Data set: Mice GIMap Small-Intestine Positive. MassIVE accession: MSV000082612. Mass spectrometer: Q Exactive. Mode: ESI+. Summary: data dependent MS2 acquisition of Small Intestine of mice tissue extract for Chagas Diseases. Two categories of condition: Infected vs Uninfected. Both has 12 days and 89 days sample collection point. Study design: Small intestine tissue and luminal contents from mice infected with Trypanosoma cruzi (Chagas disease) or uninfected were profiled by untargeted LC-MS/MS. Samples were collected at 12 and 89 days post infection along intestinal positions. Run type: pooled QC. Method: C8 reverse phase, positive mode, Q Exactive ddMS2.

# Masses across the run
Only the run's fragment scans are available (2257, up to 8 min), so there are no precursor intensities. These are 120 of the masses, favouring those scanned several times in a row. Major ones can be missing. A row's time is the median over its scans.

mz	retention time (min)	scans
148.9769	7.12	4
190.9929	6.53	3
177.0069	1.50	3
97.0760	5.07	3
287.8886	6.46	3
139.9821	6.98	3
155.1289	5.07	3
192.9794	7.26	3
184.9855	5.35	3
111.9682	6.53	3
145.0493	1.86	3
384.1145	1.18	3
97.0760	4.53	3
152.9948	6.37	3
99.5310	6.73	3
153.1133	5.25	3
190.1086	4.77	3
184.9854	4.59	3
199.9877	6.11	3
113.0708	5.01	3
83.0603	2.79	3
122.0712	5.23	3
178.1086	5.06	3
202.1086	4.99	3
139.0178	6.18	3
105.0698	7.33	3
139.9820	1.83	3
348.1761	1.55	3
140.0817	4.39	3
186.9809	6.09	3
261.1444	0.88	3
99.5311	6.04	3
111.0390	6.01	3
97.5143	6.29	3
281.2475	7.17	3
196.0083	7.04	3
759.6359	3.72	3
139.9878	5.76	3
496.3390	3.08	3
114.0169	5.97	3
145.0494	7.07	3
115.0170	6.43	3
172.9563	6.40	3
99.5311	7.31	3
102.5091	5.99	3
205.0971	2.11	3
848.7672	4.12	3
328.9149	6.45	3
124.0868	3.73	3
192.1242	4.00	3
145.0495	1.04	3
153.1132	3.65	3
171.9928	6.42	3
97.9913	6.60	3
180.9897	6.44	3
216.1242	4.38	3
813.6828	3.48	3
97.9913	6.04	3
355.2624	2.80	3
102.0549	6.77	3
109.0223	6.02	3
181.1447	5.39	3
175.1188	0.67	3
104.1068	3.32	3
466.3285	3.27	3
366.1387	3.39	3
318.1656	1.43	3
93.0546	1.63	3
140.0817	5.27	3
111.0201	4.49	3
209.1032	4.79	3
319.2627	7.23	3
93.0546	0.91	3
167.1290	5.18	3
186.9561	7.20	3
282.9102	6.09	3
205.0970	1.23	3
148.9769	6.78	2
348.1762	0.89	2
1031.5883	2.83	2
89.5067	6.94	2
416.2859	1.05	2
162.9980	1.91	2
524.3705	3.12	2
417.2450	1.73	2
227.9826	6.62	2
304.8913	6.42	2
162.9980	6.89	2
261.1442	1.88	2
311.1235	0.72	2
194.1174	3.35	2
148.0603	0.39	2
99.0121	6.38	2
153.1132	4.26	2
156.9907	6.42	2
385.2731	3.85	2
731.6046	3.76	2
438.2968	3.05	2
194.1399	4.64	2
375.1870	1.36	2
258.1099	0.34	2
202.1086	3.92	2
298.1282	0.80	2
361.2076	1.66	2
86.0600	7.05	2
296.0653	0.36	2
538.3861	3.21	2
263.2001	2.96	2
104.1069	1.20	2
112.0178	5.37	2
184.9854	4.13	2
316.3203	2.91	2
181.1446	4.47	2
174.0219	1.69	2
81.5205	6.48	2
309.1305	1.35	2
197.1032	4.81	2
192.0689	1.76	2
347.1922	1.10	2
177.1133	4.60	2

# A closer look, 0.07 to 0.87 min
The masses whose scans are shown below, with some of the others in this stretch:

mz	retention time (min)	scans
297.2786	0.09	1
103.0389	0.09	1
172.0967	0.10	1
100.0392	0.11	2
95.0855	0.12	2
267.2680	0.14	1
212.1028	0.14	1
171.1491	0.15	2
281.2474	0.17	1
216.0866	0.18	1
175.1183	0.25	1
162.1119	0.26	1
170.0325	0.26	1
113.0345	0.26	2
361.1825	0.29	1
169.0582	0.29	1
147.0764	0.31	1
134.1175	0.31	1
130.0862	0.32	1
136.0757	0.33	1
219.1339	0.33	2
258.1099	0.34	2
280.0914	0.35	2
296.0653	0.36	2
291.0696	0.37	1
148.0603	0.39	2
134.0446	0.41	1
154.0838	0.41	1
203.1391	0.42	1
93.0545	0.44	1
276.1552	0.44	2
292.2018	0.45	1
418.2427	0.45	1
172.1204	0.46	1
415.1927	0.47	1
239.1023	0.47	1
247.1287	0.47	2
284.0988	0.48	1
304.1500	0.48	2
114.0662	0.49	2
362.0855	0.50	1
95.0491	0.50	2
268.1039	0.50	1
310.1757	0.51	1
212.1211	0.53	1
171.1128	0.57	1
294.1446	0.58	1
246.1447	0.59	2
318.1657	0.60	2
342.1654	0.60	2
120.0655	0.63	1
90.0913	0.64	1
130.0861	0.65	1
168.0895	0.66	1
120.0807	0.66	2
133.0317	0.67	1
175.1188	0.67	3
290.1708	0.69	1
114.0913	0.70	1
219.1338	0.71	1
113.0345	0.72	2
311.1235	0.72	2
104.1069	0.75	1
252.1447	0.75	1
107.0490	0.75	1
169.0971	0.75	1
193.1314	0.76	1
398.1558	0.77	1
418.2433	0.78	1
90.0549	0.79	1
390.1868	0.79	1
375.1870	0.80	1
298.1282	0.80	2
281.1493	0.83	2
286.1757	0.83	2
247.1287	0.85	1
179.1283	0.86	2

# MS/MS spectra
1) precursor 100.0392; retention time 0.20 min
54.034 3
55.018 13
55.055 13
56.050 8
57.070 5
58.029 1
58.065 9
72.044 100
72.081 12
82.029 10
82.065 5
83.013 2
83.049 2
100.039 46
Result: Tentatively Succinimide, O=C1CCC(=O)N1 (C4H5NO2, [M+H]+). Confidence 0.56.
Possible structures for C4H5NO2 [M+H]+ (probability):
Succinimide, O=C1CCC(=O)N1 56%
5-iminooxolan-2-one, N=C1CCC(=O)O1 12%
not listed 32%
Assigned peaks:
55.018 C3H3O+
56.050 C3H6N+
72.044 C3H6NO+
82.029 C4H4NO+
100.039 C4H6NO2+ (precursor)

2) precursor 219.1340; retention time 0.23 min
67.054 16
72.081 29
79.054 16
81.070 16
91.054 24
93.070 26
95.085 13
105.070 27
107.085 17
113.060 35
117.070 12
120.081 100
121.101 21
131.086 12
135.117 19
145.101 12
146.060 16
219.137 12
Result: Ion C9H19N2O4+, likely [M+H]+ of C9H18N2O4; structure open. Confidence 0.78.
Assigned peaks:
67.054 C5H7+
72.081 C4H10N+
79.054 C6H7+
81.070 C6H9+
91.054 C7H7+
93.070 C7H9+
95.085 C7H11+
105.070 C8H9+
107.085 C8H11+
113.060 C6H9O2+
120.081 C8H10N+

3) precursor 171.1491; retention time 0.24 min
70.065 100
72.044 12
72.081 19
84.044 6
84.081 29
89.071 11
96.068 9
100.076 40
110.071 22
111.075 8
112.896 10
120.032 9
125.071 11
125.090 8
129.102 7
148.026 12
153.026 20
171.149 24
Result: Tentative composition C9H19N2O+. Confidence 0.86.
Assigned peaks:
70.065 C4H8N+
72.044 C3H6NO+
72.081 C4H10N+
84.044 C4H6NO+
84.081 C5H10N+
89.071 C3H9N2O+
100.076 C5H10NO+
129.102 C6H13N2O+
171.149 C9H19N2O+ (precursor)

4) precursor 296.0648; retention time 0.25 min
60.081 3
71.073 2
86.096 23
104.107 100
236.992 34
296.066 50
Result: Likely Glycero-3-phosphocholine, C[N+](C)(C)CCOP(=O)([O-])OCC(O)CO (C8H20NO6P, [M+K]+). Confidence 0.87.
Possible structures for C8H20NO6P [M+K]+ (probability):
Glycero-3-phosphocholine, C[N+](C)(C)CCOP(=O)([O-])OCC(O)CO 87%
not listed 13%
Assigned peaks:
86.096 C5H12N+
104.107 C5H14NO+ choline
236.992 C5H11KO6P+ (piece *CCOP(=O)([O-])OCC(O)CO)
296.066 C8H20KNO6P+ (precursor)

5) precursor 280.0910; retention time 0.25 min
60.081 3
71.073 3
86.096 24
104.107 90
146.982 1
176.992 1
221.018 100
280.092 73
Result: Appears at about the same time as scan 4, and together they fit one molecule, C8H20NO6P, as [M+K]+ there and [M+Na]+ here. Neutral formula C8H20NO6P ([M+Na]+); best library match Glycero-3-phosphocholine, SMILES C[N+](C)(C)CCOP(=O)([O-])OCC(O)CO.
Assigned peaks:
60.081 C3H10N+ protonated trimethylamine
86.096 C5H12N+
104.107 C5H14NO+ choline
146.982 C2H5NaO4P+
176.992 C3H7NaO5P+
221.018 C5H11NaO6P+ (piece *CCOP(=O)([O-])OCC(O)CO)
280.092 C8H20NNaO6P+ (precursor)

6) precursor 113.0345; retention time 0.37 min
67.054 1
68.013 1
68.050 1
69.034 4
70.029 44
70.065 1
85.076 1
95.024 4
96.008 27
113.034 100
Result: [M+H]+ of C4H4N2O2; a weak lead is Uracil, O=c1cc[nH]c(=O)[nH]1 or something close to it. Confidence 0.58. Likely class: Diazines.
Possible structures for C4H4N2O2 [M+H]+ (probability):
Uracil, O=c1cc[nH]c(=O)[nH]1 39%
not listed 61%
Assigned peaks:
70.029 C3H4NO+
95.024 C4H3N2O+
96.008 C4H2NO2+
113.034 C4H5N2O2+ (precursor)

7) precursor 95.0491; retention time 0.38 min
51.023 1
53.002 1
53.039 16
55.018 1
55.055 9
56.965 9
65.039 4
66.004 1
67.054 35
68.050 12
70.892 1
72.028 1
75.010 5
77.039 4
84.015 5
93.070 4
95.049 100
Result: Likely Phenol, Oc1ccccc1 (C6H6O, [M+H]+). Confidence 0.73.
Possible structures for C6H6O [M+H]+ (probability):
Phenol, Oc1ccccc1 73%
bicyclo[2.2.0]hex-5-en-2-one, O=C1CC2C=CC12 3%
not listed 24%
Assigned peaks:
53.039 C4H5+
65.039 C5H5+
67.054 C5H7+
77.039 C6H5+ phenyl
95.049 C6H7O+ (precursor)

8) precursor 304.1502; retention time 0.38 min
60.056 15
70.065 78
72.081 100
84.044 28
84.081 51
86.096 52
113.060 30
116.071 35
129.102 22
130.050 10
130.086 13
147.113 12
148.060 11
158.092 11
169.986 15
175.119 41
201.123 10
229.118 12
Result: Losses from the precursor: C2H5NO2 to 229.118, C6H10O4 to 158.092. By mass alone: 158.092 C6H12N3O2+, 148.060 C5H10NO4+, 147.113 C6H15N2O2+, 130.086 C6H12NO2+, 130.050 C5H8NO3+, 129.102 C6H13N2O+, 116.071 C5H10NO2+, 113.060 C6H9O2+, 86.096 C5H12N+, 84.081 C5H10N+, 84.044 C4H6NO+, 72.081 C4H10N+, 70.065 C4H8N+. Candidate ion formulas, none certain: C12H22N3O6+, score 0.47. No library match.

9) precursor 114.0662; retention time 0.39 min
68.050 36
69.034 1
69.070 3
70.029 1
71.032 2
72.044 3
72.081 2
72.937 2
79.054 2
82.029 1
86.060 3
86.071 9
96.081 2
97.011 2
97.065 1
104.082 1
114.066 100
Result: Ion formula C4H8N3O+; adduct and structure open.

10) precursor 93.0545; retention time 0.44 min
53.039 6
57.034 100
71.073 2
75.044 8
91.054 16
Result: Likely Glycerol, OCC(O)CO (C3H8O3, [M+H]+). Confidence 0.75.
Possible structures for C3H8O3 [M+H]+ (probability):
Glycerol, OCC(O)CO 75%
not listed 25%
Assigned peaks:
57.034 C3H5O+
75.044 C3H7O2+

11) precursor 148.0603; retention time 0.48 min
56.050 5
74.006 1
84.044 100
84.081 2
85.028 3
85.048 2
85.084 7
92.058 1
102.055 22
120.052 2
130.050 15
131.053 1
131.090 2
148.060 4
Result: Level 2: glutamic acid | C5H9NO4 | [M+H]+ | NC(CCC(=O)O)C(=O)O.
Assigned peaks:
56.050 C3H6N+
84.044 C4H6NO+
85.028 C4H5O2+
102.055 C4H8NO2+
130.050 C5H8NO3+
148.060 C5H10NO4+ (precursor)

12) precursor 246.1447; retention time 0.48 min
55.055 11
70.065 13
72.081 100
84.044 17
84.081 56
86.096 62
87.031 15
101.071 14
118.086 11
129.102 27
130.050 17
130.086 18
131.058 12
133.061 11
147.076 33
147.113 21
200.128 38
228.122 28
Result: Ion C10H20N3O4+, likely [M+H]+ of C10H19N3O4; structure open. Confidence 0.99. Likely class: Carboxylic acids and derivatives.
Assigned peaks:
55.055 C4H7+
70.065 C4H8N+
72.081 C4H10N+
84.044 C4H6NO+
84.081 C5H10N+
86.096 C5H12N+
101.071 C4H9N2O+
118.086 C5H12NO2+
129.102 C6H13N2O+
130.050 C5H8NO3+
130.086 C6H12NO2+
133.061 C4H9N2O3+
147.076 C5H11N2O3+
147.113 C6H15N2O2+

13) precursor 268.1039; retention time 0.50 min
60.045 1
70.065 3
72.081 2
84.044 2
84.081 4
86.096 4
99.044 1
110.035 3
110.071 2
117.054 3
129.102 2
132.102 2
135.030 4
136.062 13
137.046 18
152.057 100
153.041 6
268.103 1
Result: Ion C10H14N5O4+, likely [M+H]+ of C10H13N5O4; structure open. Confidence 0.97.
Possible structures for C10H13N5O4 [M+H]+ (probability):
2'-Deoxyguanosine, N=c1nc(O)c2ncn(C3CC(O)C(CO)O3)c2[nH]1 14%
not listed 86%
Assigned peaks:
135.030 C5H3N4O+
136.062 C5H6N5+
137.046 C5H5N4O+
152.057 C5H6N5O+
153.041 C5H5N4O2+
268.103 C10H14N5O4+ (precursor)

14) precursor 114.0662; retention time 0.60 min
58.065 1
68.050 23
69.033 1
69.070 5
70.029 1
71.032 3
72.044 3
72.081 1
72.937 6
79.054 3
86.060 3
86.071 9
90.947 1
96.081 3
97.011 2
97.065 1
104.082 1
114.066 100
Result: Ion formula C4H8N3O+; adduct and structure open.

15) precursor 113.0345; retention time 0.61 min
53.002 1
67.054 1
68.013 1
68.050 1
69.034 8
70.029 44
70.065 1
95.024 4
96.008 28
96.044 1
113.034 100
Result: [M+H]+ of C4H4N2O2; a weak lead is Uracil, O=c1cc[nH]c(=O)[nH]1 or something close to it. Confidence 0.58. Likely class: Diazines.
Possible structures for C4H4N2O2 [M+H]+ (probability):
Uracil, O=c1cc[nH]c(=O)[nH]1 40%
not listed 60%
Assigned peaks:
70.029 C3H4NO+
95.024 C4H3N2O+
96.008 C4H2NO2+
113.034 C4H5N2O2+ (precursor)

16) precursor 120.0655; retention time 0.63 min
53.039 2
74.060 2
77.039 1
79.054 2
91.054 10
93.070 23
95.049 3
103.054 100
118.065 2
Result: Ion formula C4H10NO3+; adduct and structure open.

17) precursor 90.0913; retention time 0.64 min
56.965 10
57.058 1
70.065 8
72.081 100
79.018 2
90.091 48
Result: [M+H]+ of C4H11NO; a weak lead is Dimethylethanolamine, CN(C)CCO or something close to it. Confidence 0.51.
Possible structures for C4H11NO [M+H]+ (probability):
Dimethylethanolamine, CN(C)CCO 49%
not listed 51%
Assigned peaks:
72.081 C4H10N+
90.091 C4H12NO+ (precursor)

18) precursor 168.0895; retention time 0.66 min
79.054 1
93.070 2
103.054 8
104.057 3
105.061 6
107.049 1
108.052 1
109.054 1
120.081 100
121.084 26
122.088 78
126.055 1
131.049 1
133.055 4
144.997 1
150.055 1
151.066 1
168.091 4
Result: By mass alone: 120.081 C8H10N+, 103.054 C8H7+. Formula: undetermined. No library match.

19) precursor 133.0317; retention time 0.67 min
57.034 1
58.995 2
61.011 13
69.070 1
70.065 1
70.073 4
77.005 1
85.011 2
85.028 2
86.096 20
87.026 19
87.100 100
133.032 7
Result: Losses from the precursor: CH2O2 to 87.026. Formula: undetermined. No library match.

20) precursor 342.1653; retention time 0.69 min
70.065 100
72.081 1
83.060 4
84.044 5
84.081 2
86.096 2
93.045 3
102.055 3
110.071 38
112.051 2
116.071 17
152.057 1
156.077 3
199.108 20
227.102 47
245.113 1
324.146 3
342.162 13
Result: Likely Pro-Glu-Pro, O=C(O)CCC(NC(=O)C1CCCN1)C(=O)N1CCCC1C(=O)O or a close isomer (C15H23N3O6, [M+H]+). Confidence 0.72. Likely class: Polypeptides.
Assigned peaks:
70.065 C4H8N+
84.044 C4H6NO+
110.071 C5H8N3+
116.071 C5H10NO2+
199.108 C9H15N2O3+
227.102 C10H15N2O4+
342.162 C15H24N3O6+ (precursor)

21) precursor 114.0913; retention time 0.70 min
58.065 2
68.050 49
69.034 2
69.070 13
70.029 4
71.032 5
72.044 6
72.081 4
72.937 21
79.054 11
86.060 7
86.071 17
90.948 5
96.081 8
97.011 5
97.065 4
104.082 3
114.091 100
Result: Ion C6H12NO+, likely [M+H]+ of C6H11NO; structure open. Confidence 0.77.
Possible structures (probability):
Caprolactam, OC1=NCCCCC1 as [M+H]+ 49%
Aminocaproic acid, NCCCCCC(=O)O as [M+H-H2O]+ 4%
not listed 47%
Assigned peaks:
58.065 C3H8N+
68.050 C4H6N+
69.034 C4H5O+
69.070 C5H9+
70.029 C3H4NO+
72.044 C3H6NO+
72.081 C4H10N+
79.054 C6H7+
86.060 C4H8NO+
96.081 C6H10N+
97.065 C6H9O+
114.091 C6H12NO+ (precursor)

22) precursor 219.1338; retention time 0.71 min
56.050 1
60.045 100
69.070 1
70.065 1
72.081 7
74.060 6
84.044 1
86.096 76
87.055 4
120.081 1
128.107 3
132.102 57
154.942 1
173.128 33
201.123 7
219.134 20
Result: Ion C9H19N2O4+, likely [M+H]+ of C9H18N2O4; structure open. Confidence 0.99. Likely class: Carboxylic acids and derivatives.
Assigned peaks:
60.045 C2H6NO+
72.081 C4H10N+
74.060 C3H8NO+
86.096 C5H12N+
132.102 C6H14NO2+
173.128 C8H17N2O2+
201.123 C9H17N2O3+
219.134 C9H19N2O4+ (precursor)

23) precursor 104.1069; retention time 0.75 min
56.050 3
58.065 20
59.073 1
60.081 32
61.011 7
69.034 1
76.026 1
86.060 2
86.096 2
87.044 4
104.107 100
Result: [M]+ of C5H14NO; a weak lead is Choline, C[N+](C)(C)CCO or something close to it. Confidence 0.67.
Possible structures for C5H14NO [M]+ (probability):
Choline, C[N+](C)(C)CCO 47%
not listed 53%
Assigned peaks:
56.050 C3H6N+
58.065 C3H8N+
60.081 C3H10N+
86.096 C5H12N+
104.107 C5H14NO+ (precursor)

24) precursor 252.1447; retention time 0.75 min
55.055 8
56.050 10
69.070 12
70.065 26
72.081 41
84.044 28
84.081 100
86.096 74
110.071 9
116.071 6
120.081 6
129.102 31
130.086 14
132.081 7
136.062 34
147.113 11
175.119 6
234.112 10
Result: Candidate ion formulas, none certain: C11H18N5O2+, score 0.56; C11H26NOS2+, score 0.15. If C11H18N5O2+: assigned product ions: 175.119 C6H15N4O2+, 147.113 C6H15N2O2+, 136.062 C5H6N5+, 132.081 C9H10N+, 130.086 C6H12NO2+, 129.102 C6H13N2O+, 120.081 C8H10N+, 116.071 C5H10NO2+, 110.071 C5H8N3+, 86.096 C5H12N+, 84.081 C5H10N+, 84.044 C4H6NO+, 72.081 C4H10N+, 70.065 C4H8N+, 69.070 C5H9+, 56.050 C3H6N+, 55.055 C4H7+. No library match.

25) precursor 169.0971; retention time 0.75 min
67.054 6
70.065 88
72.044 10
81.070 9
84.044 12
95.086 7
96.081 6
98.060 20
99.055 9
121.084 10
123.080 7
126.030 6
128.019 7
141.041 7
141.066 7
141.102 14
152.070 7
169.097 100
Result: Tentatively Cyclo(-Ala-Pro), CC1N=C(O)C2CCCN2C1=O (C8H12N2O2, [M+H]+). Confidence 0.53. Likely class: Carboxylic acids and derivatives.
Possible structures for C8H12N2O2 [M+H]+ (probability):
Cyclo(-Ala-Pro), CC1N=C(O)C2CCCN2C1=O 53%
not listed 47%
Assigned peaks:
67.054 C5H7+
70.065 C4H8N+
72.044 C3H6NO+
81.070 C6H9+
84.044 C4H6NO+
95.086 C7H11+
96.081 C6H10N+
98.060 C5H8NO+
99.055 C4H7N2O+
141.066 C6H9N2O2+
141.102 C7H13N2O+
152.070 C8H10NO2+
169.097 C8H13N2O2+ (precursor)

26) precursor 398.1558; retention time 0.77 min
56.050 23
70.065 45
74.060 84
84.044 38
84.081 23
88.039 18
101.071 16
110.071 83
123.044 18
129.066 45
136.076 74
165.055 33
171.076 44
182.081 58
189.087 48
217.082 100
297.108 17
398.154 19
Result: [M+H]+ of C17H23N3O8; a weak lead is Thr-Asp-Tyr, CC(O)C(N)C(=O)NC(CC(=O)O)C(=O)NC(Cc1ccc(O)cc1)C(=O)O or something close to it. Confidence 0.56.
Assigned peaks:
56.050 C3H6N+
70.065 C4H8N+
74.060 C3H8NO+
84.044 C4H6NO+
84.081 C5H10N+
88.039 C3H6NO2+
101.071 C4H9N2O+
110.071 C5H8N3+
123.044 C7H7O2+
129.066 C5H9N2O2+
136.076 C8H10NO+
165.055 C9H9O3+
171.076 C7H11N2O3+
182.081 C9H12NO3+
189.087 C7H13N2O4+
217.082 C8H13N2O5+
297.108 C13H17N2O6+
398.154 C17H24N3O8+ (precursor)

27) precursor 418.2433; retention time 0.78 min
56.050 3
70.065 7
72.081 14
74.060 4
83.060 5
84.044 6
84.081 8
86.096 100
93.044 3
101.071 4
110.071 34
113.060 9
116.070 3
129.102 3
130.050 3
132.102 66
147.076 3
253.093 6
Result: Tentative composition C20H36NO8+. Confidence 0.57.
Assigned peaks:
70.065 C4H8N+
72.081 C4H10N+
84.044 C4H6NO+
84.081 C5H10N+
86.096 C5H12N+
113.060 C6H9O2+
132.102 C6H14NO2+

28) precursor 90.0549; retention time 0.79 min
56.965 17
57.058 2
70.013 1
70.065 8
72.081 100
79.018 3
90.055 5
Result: Ion formula C3H8NO2+; adduct and structure open. Much of the strong signal is not assigned to this ion.

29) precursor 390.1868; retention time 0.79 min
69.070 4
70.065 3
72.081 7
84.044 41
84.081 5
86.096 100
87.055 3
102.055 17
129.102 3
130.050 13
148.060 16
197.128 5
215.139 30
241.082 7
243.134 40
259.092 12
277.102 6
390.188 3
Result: [M+H]+ of C16H27N3O8; a weak lead is Leu-Glu-Glu, CC(C)CC(N)C(=O)NC(CCC(=O)O)C(=O)NC(CCC(=O)O)C(=O)O or something close to it. Confidence 0.52. Likely class: Polypeptides.
Possible structures for C16H27N3O8 [M+H]+ (probability):
Leu-Glu-Glu, CC(C)CC(N)C(=O)NC(CCC(=O)O)C(=O)NC(CCC(=O)O)C(=O)O 40%
Ile-Glu-Glu, CCC(C)C(N)C(=O)NC(CCC(=O)O)C(=O)NC(CCC(=O)O)C(=O)O 6%
not listed 54%
Assigned peaks:
69.070 C5H9+
72.081 C4H10N+
84.044 C4H6NO+
84.081 C5H10N+
86.096 C5H12N+
102.055 C4H8NO2+
130.050 C5H8NO3+
148.060 C5H10NO4+
197.128 C10H17N2O2+
215.139 C10H19N2O3+
241.082 C10H13N2O5+
243.134 C11H19N2O4+
259.092 C10H15N2O6+
277.102 C10H17N2O7+
390.188 C16H28N3O8+ (precursor)

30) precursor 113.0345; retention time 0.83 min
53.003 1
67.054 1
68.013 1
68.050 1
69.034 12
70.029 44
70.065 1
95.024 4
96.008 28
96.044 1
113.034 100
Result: [M+H]+ of C4H4N2O2; a weak lead is Uracil, O=c1cc[nH]c(=O)[nH]1 or something close to it. Confidence 0.58. Likely class: Diazines.
Possible structures for C4H4N2O2 [M+H]+ (probability):
Uracil, O=c1cc[nH]c(=O)[nH]1 40%
not listed 60%
Assigned peaks:
70.029 C3H4NO+
95.024 C4H3N2O+
96.008 C4H2NO2+
113.034 C4H5N2O2+ (precursor)

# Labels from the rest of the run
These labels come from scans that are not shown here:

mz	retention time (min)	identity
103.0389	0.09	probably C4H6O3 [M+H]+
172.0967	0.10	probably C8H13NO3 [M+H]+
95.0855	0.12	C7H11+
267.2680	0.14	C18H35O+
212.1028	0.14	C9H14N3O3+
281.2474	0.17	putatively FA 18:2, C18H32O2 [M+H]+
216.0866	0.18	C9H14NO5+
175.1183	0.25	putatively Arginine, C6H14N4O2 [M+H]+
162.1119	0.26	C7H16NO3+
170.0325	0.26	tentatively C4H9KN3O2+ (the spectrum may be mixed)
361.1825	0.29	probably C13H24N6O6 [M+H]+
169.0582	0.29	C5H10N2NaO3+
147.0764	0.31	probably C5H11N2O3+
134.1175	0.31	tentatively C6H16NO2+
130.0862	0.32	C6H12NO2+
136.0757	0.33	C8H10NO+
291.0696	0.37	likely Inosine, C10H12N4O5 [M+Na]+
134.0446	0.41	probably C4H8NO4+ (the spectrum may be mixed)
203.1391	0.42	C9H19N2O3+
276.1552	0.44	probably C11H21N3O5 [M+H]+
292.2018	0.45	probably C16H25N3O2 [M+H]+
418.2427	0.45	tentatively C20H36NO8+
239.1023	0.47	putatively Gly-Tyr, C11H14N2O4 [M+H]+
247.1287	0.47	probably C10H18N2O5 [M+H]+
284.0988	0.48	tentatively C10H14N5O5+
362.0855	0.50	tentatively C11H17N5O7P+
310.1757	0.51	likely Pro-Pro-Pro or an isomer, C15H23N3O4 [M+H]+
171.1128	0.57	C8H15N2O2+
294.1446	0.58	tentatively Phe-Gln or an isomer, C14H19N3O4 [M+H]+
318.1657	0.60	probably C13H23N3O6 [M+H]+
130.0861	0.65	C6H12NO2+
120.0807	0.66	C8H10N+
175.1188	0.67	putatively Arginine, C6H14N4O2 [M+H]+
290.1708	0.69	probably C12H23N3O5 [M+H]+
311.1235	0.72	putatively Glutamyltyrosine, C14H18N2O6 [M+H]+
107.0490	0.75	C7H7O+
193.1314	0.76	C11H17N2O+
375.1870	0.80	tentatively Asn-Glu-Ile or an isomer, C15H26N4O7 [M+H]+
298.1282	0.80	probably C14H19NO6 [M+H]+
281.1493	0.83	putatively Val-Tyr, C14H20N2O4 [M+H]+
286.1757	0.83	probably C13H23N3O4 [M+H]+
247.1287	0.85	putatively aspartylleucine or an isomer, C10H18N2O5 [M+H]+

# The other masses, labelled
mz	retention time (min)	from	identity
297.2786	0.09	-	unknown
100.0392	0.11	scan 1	tentatively Succinimide, C4H5NO2 [M+H]+
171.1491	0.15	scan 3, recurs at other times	tentatively C9H19N2O+ (perhaps background, or a peak's tail)
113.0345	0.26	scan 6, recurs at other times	tentatively Uracil or an isomer, C4H4N2O2 [M+H]+ (perhaps background, or a peak's tail)
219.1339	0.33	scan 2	probably C9H18N2O4 [M+H]+
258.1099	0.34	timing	probably [M+H]+ of the molecule that gives 280.0914 (putatively Glycero-3-phosphocholine)
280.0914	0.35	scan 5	putatively Glycero-3-phosphocholine, C8H20NO6P [M+Na]+
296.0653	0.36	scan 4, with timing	probably [M+K]+ of the molecule that gives 280.0914 (putatively Glycero-3-phosphocholine)
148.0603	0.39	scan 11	putatively glutamic acid, C5H9NO4 [M+H]+
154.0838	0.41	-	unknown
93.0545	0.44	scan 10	likely Glycerol, C3H8O3 [M+H]+
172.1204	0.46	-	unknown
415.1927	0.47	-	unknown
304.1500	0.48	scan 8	unknown
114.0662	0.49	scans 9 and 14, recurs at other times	probably C4H8N3O+ (perhaps background, or a peak's tail)
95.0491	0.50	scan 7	likely Phenol, C6H6O [M+H]+
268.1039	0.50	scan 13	probably C10H13N5O4 [M+H]+
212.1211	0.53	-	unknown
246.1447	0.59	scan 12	probably C10H19N3O4 [M+H]+
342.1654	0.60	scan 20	likely Pro-Glu-Pro or an isomer, C15H23N3O6 [M+H]+
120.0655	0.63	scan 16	probably C4H10NO3+
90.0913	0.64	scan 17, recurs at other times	tentatively Dimethylethanolamine or an isomer, C4H11NO [M+H]+ (perhaps background, or a peak's tail)
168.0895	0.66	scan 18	unknown
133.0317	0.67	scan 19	unknown
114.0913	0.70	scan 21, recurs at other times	probably C6H11NO [M+H]+ (perhaps background, or a peak's tail)
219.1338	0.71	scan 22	probably C9H18N2O4 [M+H]+
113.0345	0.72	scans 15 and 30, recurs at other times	tentatively Uracil or an isomer, C4H4N2O2 [M+H]+ (perhaps background, or a peak's tail)
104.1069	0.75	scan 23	tentatively Choline or an isomer, C5H14NO [M]+
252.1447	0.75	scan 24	unknown
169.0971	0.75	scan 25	tentatively Cyclo(-Ala-Pro), C8H12N2O2 [M+H]+
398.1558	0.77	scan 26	tentatively Thr-Asp-Tyr or an isomer, C17H23N3O8 [M+H]+
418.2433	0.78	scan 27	tentatively C20H36NO8+
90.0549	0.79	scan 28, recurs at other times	probably C3H8NO2+ (the spectrum may be mixed) (perhaps background, or a peak's tail)
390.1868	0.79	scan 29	tentatively Leu-Glu-Glu or an isomer, C16H27N3O8 [M+H]+
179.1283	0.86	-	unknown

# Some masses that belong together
- At 0.35 min, 3 masses probably come from one molecule, putatively Glycero-3-phosphocholine (C8H20NO6P): 280.0914 [M+Na]+, 258.1099 [M+H]+ and 296.0653 [M+K]+.